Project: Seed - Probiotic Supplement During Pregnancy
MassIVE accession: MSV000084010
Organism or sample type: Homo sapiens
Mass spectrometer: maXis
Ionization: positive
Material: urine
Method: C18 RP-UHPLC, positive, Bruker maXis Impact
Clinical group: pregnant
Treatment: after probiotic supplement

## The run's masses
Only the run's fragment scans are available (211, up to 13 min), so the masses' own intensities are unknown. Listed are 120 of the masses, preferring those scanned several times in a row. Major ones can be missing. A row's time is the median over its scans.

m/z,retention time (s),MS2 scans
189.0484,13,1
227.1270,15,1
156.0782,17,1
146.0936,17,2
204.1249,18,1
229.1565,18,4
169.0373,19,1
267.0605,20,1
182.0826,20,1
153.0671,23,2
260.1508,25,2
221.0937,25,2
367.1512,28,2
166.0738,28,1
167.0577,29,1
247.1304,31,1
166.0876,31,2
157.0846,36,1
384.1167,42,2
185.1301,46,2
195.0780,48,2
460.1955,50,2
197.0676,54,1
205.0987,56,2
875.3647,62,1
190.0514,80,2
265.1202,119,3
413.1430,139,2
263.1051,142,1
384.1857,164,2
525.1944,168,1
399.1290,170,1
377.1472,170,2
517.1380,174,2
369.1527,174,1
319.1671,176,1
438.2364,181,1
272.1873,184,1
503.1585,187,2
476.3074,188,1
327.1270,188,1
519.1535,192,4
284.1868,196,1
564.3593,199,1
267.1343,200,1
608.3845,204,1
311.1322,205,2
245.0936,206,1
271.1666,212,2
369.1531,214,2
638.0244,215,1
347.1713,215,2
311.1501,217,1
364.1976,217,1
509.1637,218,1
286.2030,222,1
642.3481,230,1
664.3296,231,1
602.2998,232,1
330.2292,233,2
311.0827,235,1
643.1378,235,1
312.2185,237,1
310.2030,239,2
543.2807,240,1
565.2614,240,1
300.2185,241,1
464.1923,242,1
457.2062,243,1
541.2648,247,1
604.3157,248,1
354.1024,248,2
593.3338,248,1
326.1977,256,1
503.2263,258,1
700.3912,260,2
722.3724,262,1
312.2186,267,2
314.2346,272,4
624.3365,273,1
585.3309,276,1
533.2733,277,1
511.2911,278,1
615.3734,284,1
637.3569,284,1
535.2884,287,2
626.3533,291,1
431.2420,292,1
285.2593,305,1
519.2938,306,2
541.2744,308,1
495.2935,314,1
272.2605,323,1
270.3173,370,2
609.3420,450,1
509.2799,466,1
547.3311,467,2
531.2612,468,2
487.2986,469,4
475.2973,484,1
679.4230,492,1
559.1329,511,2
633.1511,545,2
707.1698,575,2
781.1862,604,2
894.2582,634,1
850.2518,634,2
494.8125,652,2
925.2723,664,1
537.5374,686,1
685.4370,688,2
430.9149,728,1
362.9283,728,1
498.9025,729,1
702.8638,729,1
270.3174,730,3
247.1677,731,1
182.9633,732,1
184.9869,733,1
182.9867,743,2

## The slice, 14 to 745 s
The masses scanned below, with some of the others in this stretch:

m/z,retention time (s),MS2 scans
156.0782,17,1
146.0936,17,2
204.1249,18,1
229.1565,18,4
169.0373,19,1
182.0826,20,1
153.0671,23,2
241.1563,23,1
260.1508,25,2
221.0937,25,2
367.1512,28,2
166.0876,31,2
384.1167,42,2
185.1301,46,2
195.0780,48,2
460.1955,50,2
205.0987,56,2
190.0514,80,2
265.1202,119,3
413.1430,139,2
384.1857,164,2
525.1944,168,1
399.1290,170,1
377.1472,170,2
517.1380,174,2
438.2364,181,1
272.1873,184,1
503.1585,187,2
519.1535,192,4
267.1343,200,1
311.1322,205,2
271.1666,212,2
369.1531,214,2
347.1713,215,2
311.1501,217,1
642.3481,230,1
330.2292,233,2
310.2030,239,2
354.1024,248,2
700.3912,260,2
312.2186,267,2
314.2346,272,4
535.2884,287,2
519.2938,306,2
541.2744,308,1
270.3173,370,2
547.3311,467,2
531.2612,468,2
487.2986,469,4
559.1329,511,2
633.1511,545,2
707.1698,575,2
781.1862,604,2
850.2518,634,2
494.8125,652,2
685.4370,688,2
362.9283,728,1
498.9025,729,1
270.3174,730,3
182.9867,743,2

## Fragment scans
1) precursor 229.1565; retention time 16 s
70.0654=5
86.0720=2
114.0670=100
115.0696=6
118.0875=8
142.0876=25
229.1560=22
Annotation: Composition C11H21N2O3+; not identified further. This scan alone may not settle the call.

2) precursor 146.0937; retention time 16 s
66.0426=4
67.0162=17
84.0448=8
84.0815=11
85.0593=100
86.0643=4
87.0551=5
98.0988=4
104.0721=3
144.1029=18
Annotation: Fragment formulas: 87.0551 C3H7N2O+, 84.0448 C4H6NO+. Ion C5H12N3O2+, likely [M+H]+ of C5H11N3O2; structure open. Some main peaks are unassigned, so the spectrum may be mixed.

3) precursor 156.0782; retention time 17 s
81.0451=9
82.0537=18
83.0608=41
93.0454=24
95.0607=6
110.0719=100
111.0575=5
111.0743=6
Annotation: Assigned ions: 110.0719 C5H8N3+, 83.0608 C4H7N2+. Putatively histidine (C6H9N3O2, [M+H]+): NC(Cc1cnc[nH]1)C(=O)O

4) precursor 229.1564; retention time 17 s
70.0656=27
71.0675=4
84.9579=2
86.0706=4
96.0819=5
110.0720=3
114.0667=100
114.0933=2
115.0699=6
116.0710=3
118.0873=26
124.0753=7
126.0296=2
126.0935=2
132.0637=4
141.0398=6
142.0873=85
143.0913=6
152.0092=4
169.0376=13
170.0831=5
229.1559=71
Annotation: Composition C11H21N2O3+; not identified further. This scan alone may not settle the call. Estimated probability 0.97.

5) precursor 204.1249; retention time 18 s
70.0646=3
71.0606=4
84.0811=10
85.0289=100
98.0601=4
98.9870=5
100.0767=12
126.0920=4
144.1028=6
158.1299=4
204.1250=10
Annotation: Assigned product ions: 144.1028 C7H14NO2+, 126.0920 C7H12NO+, 100.0767 C5H10NO+, 98.0601 C5H8NO+, 85.0289 C4H5O2+, 84.0811 C5H10N+. Composition C9H18NO4+; not identified further. Estimated probability 1.00.

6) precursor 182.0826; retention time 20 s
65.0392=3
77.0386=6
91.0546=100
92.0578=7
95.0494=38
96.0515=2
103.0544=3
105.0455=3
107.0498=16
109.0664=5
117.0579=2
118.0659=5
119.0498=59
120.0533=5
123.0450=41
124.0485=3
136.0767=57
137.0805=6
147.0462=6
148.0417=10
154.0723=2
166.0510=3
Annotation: Peaks explained: 119.0498 C8H7O+, 91.0546 C7H7+. Tyrosine, C9H11NO3, [M+H]+, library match (level 2). SMILES NC(Cc1ccc(O)cc1)C(=O)O

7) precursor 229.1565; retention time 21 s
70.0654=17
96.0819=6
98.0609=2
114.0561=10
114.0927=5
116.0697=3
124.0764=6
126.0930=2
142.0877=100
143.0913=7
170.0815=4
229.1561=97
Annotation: Assigned ions: 142.0877 C7H12NO2+, 114.0561 C5H8NO2+, 70.0654 C4H8N+. [M]+ of C11H21N2O3; best candidate, uncertain: Tmap, CC(C(=O)N1CCCC1C(=O)[O-])[N+](C)(C)C. Estimated probability 0.69.
Possible structures (probability):
  0.69 Tmap, CC(C(=O)N1CCCC1C(=O)[O-])[N+](C)(C)C as [M]+
  0.03 C[N+](C)(C)CCC(=O)N1CCCC1C(=O)O as [M]+ (in silico)
  0.28 not listed

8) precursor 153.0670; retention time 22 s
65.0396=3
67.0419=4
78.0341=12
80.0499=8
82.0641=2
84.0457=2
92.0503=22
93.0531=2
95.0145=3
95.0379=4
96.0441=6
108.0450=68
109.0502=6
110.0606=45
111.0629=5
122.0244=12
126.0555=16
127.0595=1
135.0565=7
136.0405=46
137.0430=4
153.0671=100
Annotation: Assigned product ions: 136.0405 C7H6NO2+, 110.0606 C6H8NO+, 108.0450 C6H6NO+. Best structure, with high confidence: N1-Methyl-2-pyridone-5-carboxamide, Cn1cc(C(N)=O)ccc1=O (C7H8N2O2, [M+H]+). Estimated probability 0.97.
Possible structures for C7H8N2O2 [M+H]+ (probability):
  0.97 N1-Methyl-2-pyridone-5-carboxamide, Cn1cc(C(N)=O)ccc1=O
  0.03 not listed

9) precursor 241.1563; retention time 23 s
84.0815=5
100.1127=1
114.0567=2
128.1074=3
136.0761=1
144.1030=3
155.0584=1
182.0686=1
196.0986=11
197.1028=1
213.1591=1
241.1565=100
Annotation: Fragment formulas: 196.0986 C10H14NO3+, 144.1030 C7H14NO2+, 136.0761 C8H10NO+, 128.1074 C7H14NO+, 114.0567 C5H8NO2+, 84.0815 C5H10N+. Composition C12H21N2O3+; not identified further. Estimated probability 0.95.

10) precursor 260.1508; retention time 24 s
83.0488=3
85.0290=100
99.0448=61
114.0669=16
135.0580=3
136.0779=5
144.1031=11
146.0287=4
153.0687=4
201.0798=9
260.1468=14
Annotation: Peaks explained: 144.1031 C7H14NO2+, 99.0448 C5H7O2+, 85.0290 C4H5O2+. Lipid: CAR 5:1;O (C12H21NO5, [M+H]+). The places of the oxygens and of any double bond are not determined.

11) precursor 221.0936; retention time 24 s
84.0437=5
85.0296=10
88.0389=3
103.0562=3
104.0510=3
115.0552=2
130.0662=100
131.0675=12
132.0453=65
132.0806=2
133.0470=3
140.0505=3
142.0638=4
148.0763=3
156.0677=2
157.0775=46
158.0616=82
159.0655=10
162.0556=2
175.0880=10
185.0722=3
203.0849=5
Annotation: Assigned ions: 158.0616 C10H8NO+, 132.0453 C8H6NO+, 130.0662 C9H8N+. Ion C11H13N2O3+, likely [M+H]+ of C11H12N2O3; structure open. Estimated probability 0.98.
Possible structures for C11H12N2O3 [M+H]+ (probability):
  0.39 Oxindolylalanine, NC(CC1C(=O)Nc2ccccc21)C(=O)O
  0.05 2-amino-3-(3-hydroxyindol-3-yl)propanoic acid, NC(CC1(O)C=Nc2ccccc21)C(=O)O
  0.04 2-(3-amino-2-oxo-3,4-dihydro-1H-quinolin-4-yl)acetic acid, NC1C(=O)Nc2ccccc2C1CC(=O)O
  0.03 NC1CC2(O)C(O)c3ccccc3N2C1=O (in silico)
  0.49 not listed

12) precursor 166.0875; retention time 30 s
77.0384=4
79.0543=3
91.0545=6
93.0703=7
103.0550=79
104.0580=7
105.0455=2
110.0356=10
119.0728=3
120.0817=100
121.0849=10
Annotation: Losses: CH2O2 (formic acid (or H2O + CO)) to 120.0817. Diagnostic: 120.0817 phenylalanine immonium. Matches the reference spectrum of Phenylalanine. Formula C9H11NO2, ion [M+H]+, structure c1ccccc1CC(N)C(=O)O.

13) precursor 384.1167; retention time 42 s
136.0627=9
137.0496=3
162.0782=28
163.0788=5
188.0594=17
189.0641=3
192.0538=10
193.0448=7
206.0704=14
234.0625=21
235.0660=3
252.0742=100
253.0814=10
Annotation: Diagnostic: 136.0627 protonated adenine. [M+H]+, C14H17N5O8, c12ncn(C3OC(CO)C(O)C3O)c1ncnc2NC(CC(=O)O)C(=O)O, S-N6-succinyladenosine [level 2]

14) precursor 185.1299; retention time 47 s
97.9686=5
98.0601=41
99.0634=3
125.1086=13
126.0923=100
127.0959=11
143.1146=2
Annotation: Fragment formulas: 126.0923 C7H12NO+, 125.1086 C7H13N2+, 98.0601 C5H8NO+. Likely N-[3-(2-oxopyrrolidin-1-yl)propyl]acetamide, CC(=O)NCCCN1CCCC1=O (C9H16N2O2, [M+H]+). Estimated probability 0.76.
Possible structures for C9H16N2O2 [M+H]+ (probability):
  0.76 N-[3-(2-oxopyrrolidin-1-yl)propyl]acetamide, CC(=O)NCCCN1CCCC1=O
  0.24 not listed

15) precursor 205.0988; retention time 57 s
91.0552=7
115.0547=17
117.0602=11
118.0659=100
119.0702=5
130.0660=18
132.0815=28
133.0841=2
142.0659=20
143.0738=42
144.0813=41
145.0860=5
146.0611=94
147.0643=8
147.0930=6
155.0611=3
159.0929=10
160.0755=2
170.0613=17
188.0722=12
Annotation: Assigned product ions: 146.0611 C9H8NO+, 144.0813 C10H10N+, 142.0659 C10H8N+, 132.0815 C9H10N+, 130.0660 C9H8N+, 118.0659 C8H8N+. Tryptophan, C11H12N2O2, [M+H]+, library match (level 2). SMILES NC(Cc1c[nH]c2ccccc12)C(=O)O

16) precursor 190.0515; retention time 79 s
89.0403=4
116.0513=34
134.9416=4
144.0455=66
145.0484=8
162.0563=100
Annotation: Assigned product ions: 162.0563 C9H8NO2+, 144.0455 C9H6NO+, 116.0513 C8H6N+. Likely Kynurenic acid, O=C(O)c1cc(=O)c2ccccc2[nH]1 (C10H7NO3, [M+H]+). Estimated probability 0.78.
Possible structures for C10H7NO3 [M+H]+ (probability):
  0.78 Kynurenic acid, O=C(O)c1cc(=O)c2ccccc2[nH]1
  0.05 8-hydroxy-2-quinolinecarboxylic acid, O=C(O)c1ccc2cccc(O)c2n1
  0.17 not listed

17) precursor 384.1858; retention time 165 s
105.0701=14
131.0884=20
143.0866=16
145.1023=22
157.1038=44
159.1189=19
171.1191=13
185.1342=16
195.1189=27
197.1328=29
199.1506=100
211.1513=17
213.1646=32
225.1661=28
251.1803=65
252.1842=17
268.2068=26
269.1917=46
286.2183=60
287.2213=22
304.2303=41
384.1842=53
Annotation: Peaks explained: 304.2303 C19H30NO2+, 286.2183 C19H28NO+, 225.1661 C17H21+, 213.1646 C16H21+, 199.1506 C15H19+, 197.1328 C15H17+. Ion C19H30NO5S+, likely [M+H]+ of C19H29NO5S; structure open. Estimated probability 0.86.

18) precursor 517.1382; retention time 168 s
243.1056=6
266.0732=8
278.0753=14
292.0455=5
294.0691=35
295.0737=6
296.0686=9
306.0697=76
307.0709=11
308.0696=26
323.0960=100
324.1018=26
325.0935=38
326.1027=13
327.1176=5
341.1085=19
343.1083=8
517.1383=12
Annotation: Fragment formulas: 323.0960 C19H16ClN2O+, 306.0697 C19H13ClNO+. Tentative composition C25H26ClN2O8+. Estimated probability 0.66.

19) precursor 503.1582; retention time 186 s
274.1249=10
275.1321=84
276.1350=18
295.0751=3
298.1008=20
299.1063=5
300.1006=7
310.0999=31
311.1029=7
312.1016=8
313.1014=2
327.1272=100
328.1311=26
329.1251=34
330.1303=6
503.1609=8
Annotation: Fragments: 310.0999 C19H17ClNO+, 298.1008 C18H17ClNO+, 275.1321 C16H20ClN2+. [M+H]+ of C25H27ClN2O7; a weak lead is O=C(O)C1OC(Oc2cnc3c(c2)CCc2cc(Cl)ccc2C3=C2CCNCC2)C(O)C(O)C1O or something close to it. Estimated probability 0.54.

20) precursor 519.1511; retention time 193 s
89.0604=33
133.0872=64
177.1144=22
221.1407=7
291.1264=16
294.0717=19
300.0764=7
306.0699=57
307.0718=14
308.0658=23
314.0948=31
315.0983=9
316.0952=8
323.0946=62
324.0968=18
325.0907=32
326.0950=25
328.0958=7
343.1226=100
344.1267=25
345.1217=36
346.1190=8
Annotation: Fragments with one fitting formula: 89.0604 C4H9O2+. Often a marker: 89.0604 (polyethylene glycol unit); isomers are possible.

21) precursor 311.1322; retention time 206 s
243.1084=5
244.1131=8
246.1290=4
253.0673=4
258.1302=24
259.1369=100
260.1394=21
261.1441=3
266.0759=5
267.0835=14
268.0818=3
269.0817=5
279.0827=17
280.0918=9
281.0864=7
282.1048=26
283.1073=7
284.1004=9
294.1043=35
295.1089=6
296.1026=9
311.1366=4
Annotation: Fragment formulas: 294.1043 C19H17ClN+, 282.1048 C18H17ClN+, 281.0864 C17H14ClN2+, 280.0918 C18H15ClN+, 266.0759 C17H13ClN+. Likely Desloratadine, Clc1ccc2c(c1)CCc1cccnc1C2=C1CCNCC1 (C19H19ClN2, [M+H]+). Estimated probability 0.83.
Possible structures for C19H19ClN2 [M+H]+ (probability):
  0.83 Desloratadine, Clc1ccc2c(c1)CCc1cccnc1C2=C1CCNCC1
  0.04 Clc1ccc2c(c1)CCc1ccncc1C2=C1CCNCC1
  0.13 not listed

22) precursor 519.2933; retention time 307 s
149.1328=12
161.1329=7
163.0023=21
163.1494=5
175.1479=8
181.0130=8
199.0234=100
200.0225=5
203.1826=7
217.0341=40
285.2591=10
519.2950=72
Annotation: Assigned ions: 199.0234 C6H8NaO6+, 163.0023 C6H4NaO4+. Likely Pregnanediol glucuronide, CC(O)C1CCC2C3CCC4CC(OC5OC(C(=O)O)C(O)C(O)C5O)CCC4(C)C3CCC12C or a close isomer (C27H44O8, [M+Na]+). Estimated probability 0.72.

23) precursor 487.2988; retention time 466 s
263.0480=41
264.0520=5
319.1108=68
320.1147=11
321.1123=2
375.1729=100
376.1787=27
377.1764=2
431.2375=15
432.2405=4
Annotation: Assigned product ions: 431.2375 C25H36O4P+, 375.1729 C21H28O4P+, 319.1108 C17H20O4P+, 263.0480 C13H12O4P+. [M+H]+ of C29H43O4P; best candidate, uncertain: CC(C)(C)c1cc2c(c(C(C)(C)C)c1)OP(=O)(O)Oc1c(cc(C(C)(C)C)cc1C(C)(C)C)C2. Estimated probability 0.53.
Possible structures for C29H43O4P [M+H]+ (probability):
  0.53 CC(C)(C)c1cc2c(c(C(C)(C)C)c1)OP(=O)(O)Oc1c(cc(C(C)(C)C)cc1C(C)(C)C)C2
  0.04 CC(C)(C)c1ccc2c(C(C)(C)C)c1Cc1c(C(C)(C)C)ccc(c1C(C)(C)C)OP(=O)(O)O2
  0.04 COP1(=O)Oc2c(cc(C(C)(C)C)cc2C(C)(C)C)-c2cc(C(C)(C)C)cc(C(C)(C)C)c2O1
  0.04 CC(C)(C)c1cc2c(c(C(C)(C)C)c1)Cc1c(cc(C(C)(C)C)cc1C(C)(C)C)OP(=O)(O)O2
  0.35 not listed

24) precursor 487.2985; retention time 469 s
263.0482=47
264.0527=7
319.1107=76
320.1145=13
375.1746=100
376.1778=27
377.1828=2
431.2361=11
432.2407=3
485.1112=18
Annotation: Fragments: 375.1746 C21H28O4P+, 319.1107 C17H20O4P+. [M+H]+ of C29H43O4P; best candidate, uncertain: CC(C)(C)c1cc2c(c(C(C)(C)C)c1)OP(=O)(O)Oc1c(cc(C(C)(C)C)cc1C(C)(C)C)C2. Estimated probability 0.58. Class: Organic phosphoric acids and derivatives.
Possible structures for C29H43O4P [M+H]+ (probability):
  0.58 CC(C)(C)c1cc2c(c(C(C)(C)C)c1)OP(=O)(O)Oc1c(cc(C(C)(C)C)cc1C(C)(C)C)C2
  0.42 not listed

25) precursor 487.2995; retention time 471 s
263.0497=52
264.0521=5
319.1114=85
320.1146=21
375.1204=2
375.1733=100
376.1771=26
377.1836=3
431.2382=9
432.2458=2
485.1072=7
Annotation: [M+H]+ of C29H43O4P; best candidate, uncertain: CC(C)(C)c1cc2c(c(C(C)(C)C)c1)OP(=O)(O)Oc1c(cc(C(C)(C)C)cc1C(C)(C)C)C2. Estimated probability 0.53.
Possible structures for C29H43O4P [M+H]+ (probability):
  0.53 CC(C)(C)c1cc2c(c(C(C)(C)C)c1)OP(=O)(O)Oc1c(cc(C(C)(C)C)cc1C(C)(C)C)C2
  0.04 CC(C)(C)c1ccc2c(C(C)(C)C)c1Cc1c(C(C)(C)C)ccc(c1C(C)(C)C)OP(=O)(O)O2
  0.04 COP1(=O)Oc2c(cc(C(C)(C)C)cc2C(C)(C)C)-c2cc(C(C)(C)C)cc(C(C)(C)C)c2O1
  0.04 CC(C)(C)c1cc2c(c(C(C)(C)C)c1)Cc1c(cc(C(C)(C)C)cc1C(C)(C)C)OP(=O)(O)O2
  0.35 not listed

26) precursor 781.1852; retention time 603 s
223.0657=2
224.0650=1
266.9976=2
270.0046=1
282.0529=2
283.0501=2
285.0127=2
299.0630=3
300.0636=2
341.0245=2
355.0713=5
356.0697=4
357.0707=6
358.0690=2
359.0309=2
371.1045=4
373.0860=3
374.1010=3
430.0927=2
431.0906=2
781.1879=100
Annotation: Likely siloxane background ion. This scan alone may not settle the call. Estimated probability 0.93.

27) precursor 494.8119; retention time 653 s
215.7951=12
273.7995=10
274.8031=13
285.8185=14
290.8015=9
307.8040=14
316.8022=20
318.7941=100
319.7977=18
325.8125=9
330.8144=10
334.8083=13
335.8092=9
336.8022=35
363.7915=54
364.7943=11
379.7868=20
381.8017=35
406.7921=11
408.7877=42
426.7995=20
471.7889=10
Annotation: Likely inorganic or metal-containing ion. Estimated probability 0.80.

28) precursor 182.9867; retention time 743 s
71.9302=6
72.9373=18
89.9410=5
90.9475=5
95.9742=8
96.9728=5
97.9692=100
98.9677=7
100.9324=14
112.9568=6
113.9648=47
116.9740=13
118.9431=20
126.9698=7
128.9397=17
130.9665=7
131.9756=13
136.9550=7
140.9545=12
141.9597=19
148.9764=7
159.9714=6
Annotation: Likely inorganic or metal-containing ion. Estimated probability 0.80.

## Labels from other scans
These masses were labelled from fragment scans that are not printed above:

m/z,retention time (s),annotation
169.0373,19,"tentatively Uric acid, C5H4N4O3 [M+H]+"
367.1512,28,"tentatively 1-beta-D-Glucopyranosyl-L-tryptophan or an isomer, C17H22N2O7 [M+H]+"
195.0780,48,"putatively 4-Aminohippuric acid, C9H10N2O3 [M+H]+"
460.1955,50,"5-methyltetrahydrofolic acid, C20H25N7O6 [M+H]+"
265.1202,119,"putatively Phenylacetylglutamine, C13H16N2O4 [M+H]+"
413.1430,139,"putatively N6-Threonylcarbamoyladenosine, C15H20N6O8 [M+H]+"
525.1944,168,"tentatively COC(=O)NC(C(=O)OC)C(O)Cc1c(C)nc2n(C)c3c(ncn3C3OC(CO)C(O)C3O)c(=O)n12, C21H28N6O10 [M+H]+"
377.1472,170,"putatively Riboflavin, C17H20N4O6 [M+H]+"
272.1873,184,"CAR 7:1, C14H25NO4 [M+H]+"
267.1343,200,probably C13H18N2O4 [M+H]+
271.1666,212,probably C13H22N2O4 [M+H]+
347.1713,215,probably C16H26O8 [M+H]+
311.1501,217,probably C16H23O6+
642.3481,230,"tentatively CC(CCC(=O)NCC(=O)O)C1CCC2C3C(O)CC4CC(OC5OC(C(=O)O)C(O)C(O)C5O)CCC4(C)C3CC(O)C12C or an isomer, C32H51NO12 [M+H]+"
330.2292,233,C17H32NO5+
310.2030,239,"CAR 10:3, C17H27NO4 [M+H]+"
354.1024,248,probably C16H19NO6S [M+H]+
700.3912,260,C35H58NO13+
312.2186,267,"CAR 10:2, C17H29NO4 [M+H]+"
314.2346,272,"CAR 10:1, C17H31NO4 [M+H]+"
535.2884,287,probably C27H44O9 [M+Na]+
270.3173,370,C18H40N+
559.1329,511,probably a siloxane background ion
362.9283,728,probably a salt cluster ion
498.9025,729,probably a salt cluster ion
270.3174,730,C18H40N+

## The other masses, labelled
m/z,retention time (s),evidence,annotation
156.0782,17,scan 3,"putatively histidine, C6H9N3O2 [M+H]+"
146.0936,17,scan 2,probably C5H11N3O2 [M+H]+ (the spectrum may be mixed)
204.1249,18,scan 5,C9H18NO4+
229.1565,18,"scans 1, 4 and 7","tentatively Tmap, C11H21N2O3 [M]+"
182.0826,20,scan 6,"putatively Tyrosine, C9H11NO3 [M+H]+"
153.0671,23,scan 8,"N1-Methyl-2-pyridone-5-carboxamide, C7H8N2O2 [M+H]+"
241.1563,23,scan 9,C12H21N2O3+
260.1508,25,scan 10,"CAR 5:1;O, C12H21NO5 [M+H]+"
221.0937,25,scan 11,probably C11H12N2O3 [M+H]+
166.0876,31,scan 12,"putatively Phenylalanine, C9H11NO2 [M+H]+"
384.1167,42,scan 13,"putatively S-N6-succinyladenosine, C14H17N5O8 [M+H]+"
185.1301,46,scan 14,"likely N-[3-(2-oxopyrrolidin-1-yl)propyl]acetamide, C9H16N2O2 [M+H]+"
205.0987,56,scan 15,"putatively Tryptophan, C11H12N2O2 [M+H]+"
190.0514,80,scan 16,"likely Kynurenic acid, C10H7NO3 [M+H]+"
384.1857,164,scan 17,probably C19H29NO5S [M+H]+
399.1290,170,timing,probably [M+Na]+ of the molecule that gives 377.1472 (putatively Riboflavin)
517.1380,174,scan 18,tentatively C25H26ClN2O8+
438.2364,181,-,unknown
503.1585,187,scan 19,"tentatively O=C(O)C1OC(Oc2cnc3c(c2)CCc2cc(Cl)ccc2C3=C2CCNCC2)C(O)C(O)C1O or an isomer, C25H27ClN2O7 [M+H]+"
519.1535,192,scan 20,unknown
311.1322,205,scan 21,"likely Desloratadine, C19H19ClN2 [M+H]+"
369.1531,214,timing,probably [M+Na]+ of the molecule that gives 347.1713 (C16H26O8)
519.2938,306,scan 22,"likely Pregnanediol glucuronide or an isomer, C27H44O8 [M+Na]+"
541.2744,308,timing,probably [M+2Na-H]+ of the molecule that gives 519.2938 (likely Pregnanediol glucuronide or an isomer)
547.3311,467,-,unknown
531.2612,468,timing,"probably [M+2Na-H]+ of the molecule that gives 487.2986 (C29H43O4P), usually a lab contaminant"
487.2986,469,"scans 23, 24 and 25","tentatively CC(C)(C)c1cc2c(c(C(C)(C)C)c1)OP(=O)(O)Oc1c(cc(C(C)(C)C)cc1C(C)(C)C)C2, C29H43O4P [M+H]+, usually a lab contaminant"
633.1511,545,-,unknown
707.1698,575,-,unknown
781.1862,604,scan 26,probably a siloxane background ion
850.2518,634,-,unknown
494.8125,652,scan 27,probably an inorganic or metal-containing ion
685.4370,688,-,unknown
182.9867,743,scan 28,probably an inorganic or metal-containing ion

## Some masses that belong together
- At 170 s, 2 masses probably come from one molecule, putatively Riboflavin (C17H20N4O6): 377.1472 [M+H]+ and 399.1290 [M+Na]+.
- At 215 s, 2 masses probably come from one molecule, C16H26O8: 347.1713 [M+H]+ and 369.1531 [M+Na]+.
- At 306 s, 2 masses probably come from one molecule, likely Pregnanediol glucuronide or an isomer (C27H44O8): 519.2938 [M+Na]+ and 541.2744 [M+2Na-H]+.
- At 469 s, 2 masses probably come from one molecule, tentatively CC(C)(C)c1cc2c(c(C(C)(C)C)c1)OP(=O)(O)Oc1c(cc(C(C)(C)C)cc1C(C)(C)C)C2 (C29H43O4P), usually a lab contaminant: 487.2986 [M+H]+ and 531.2612 [M+2Na-H]+.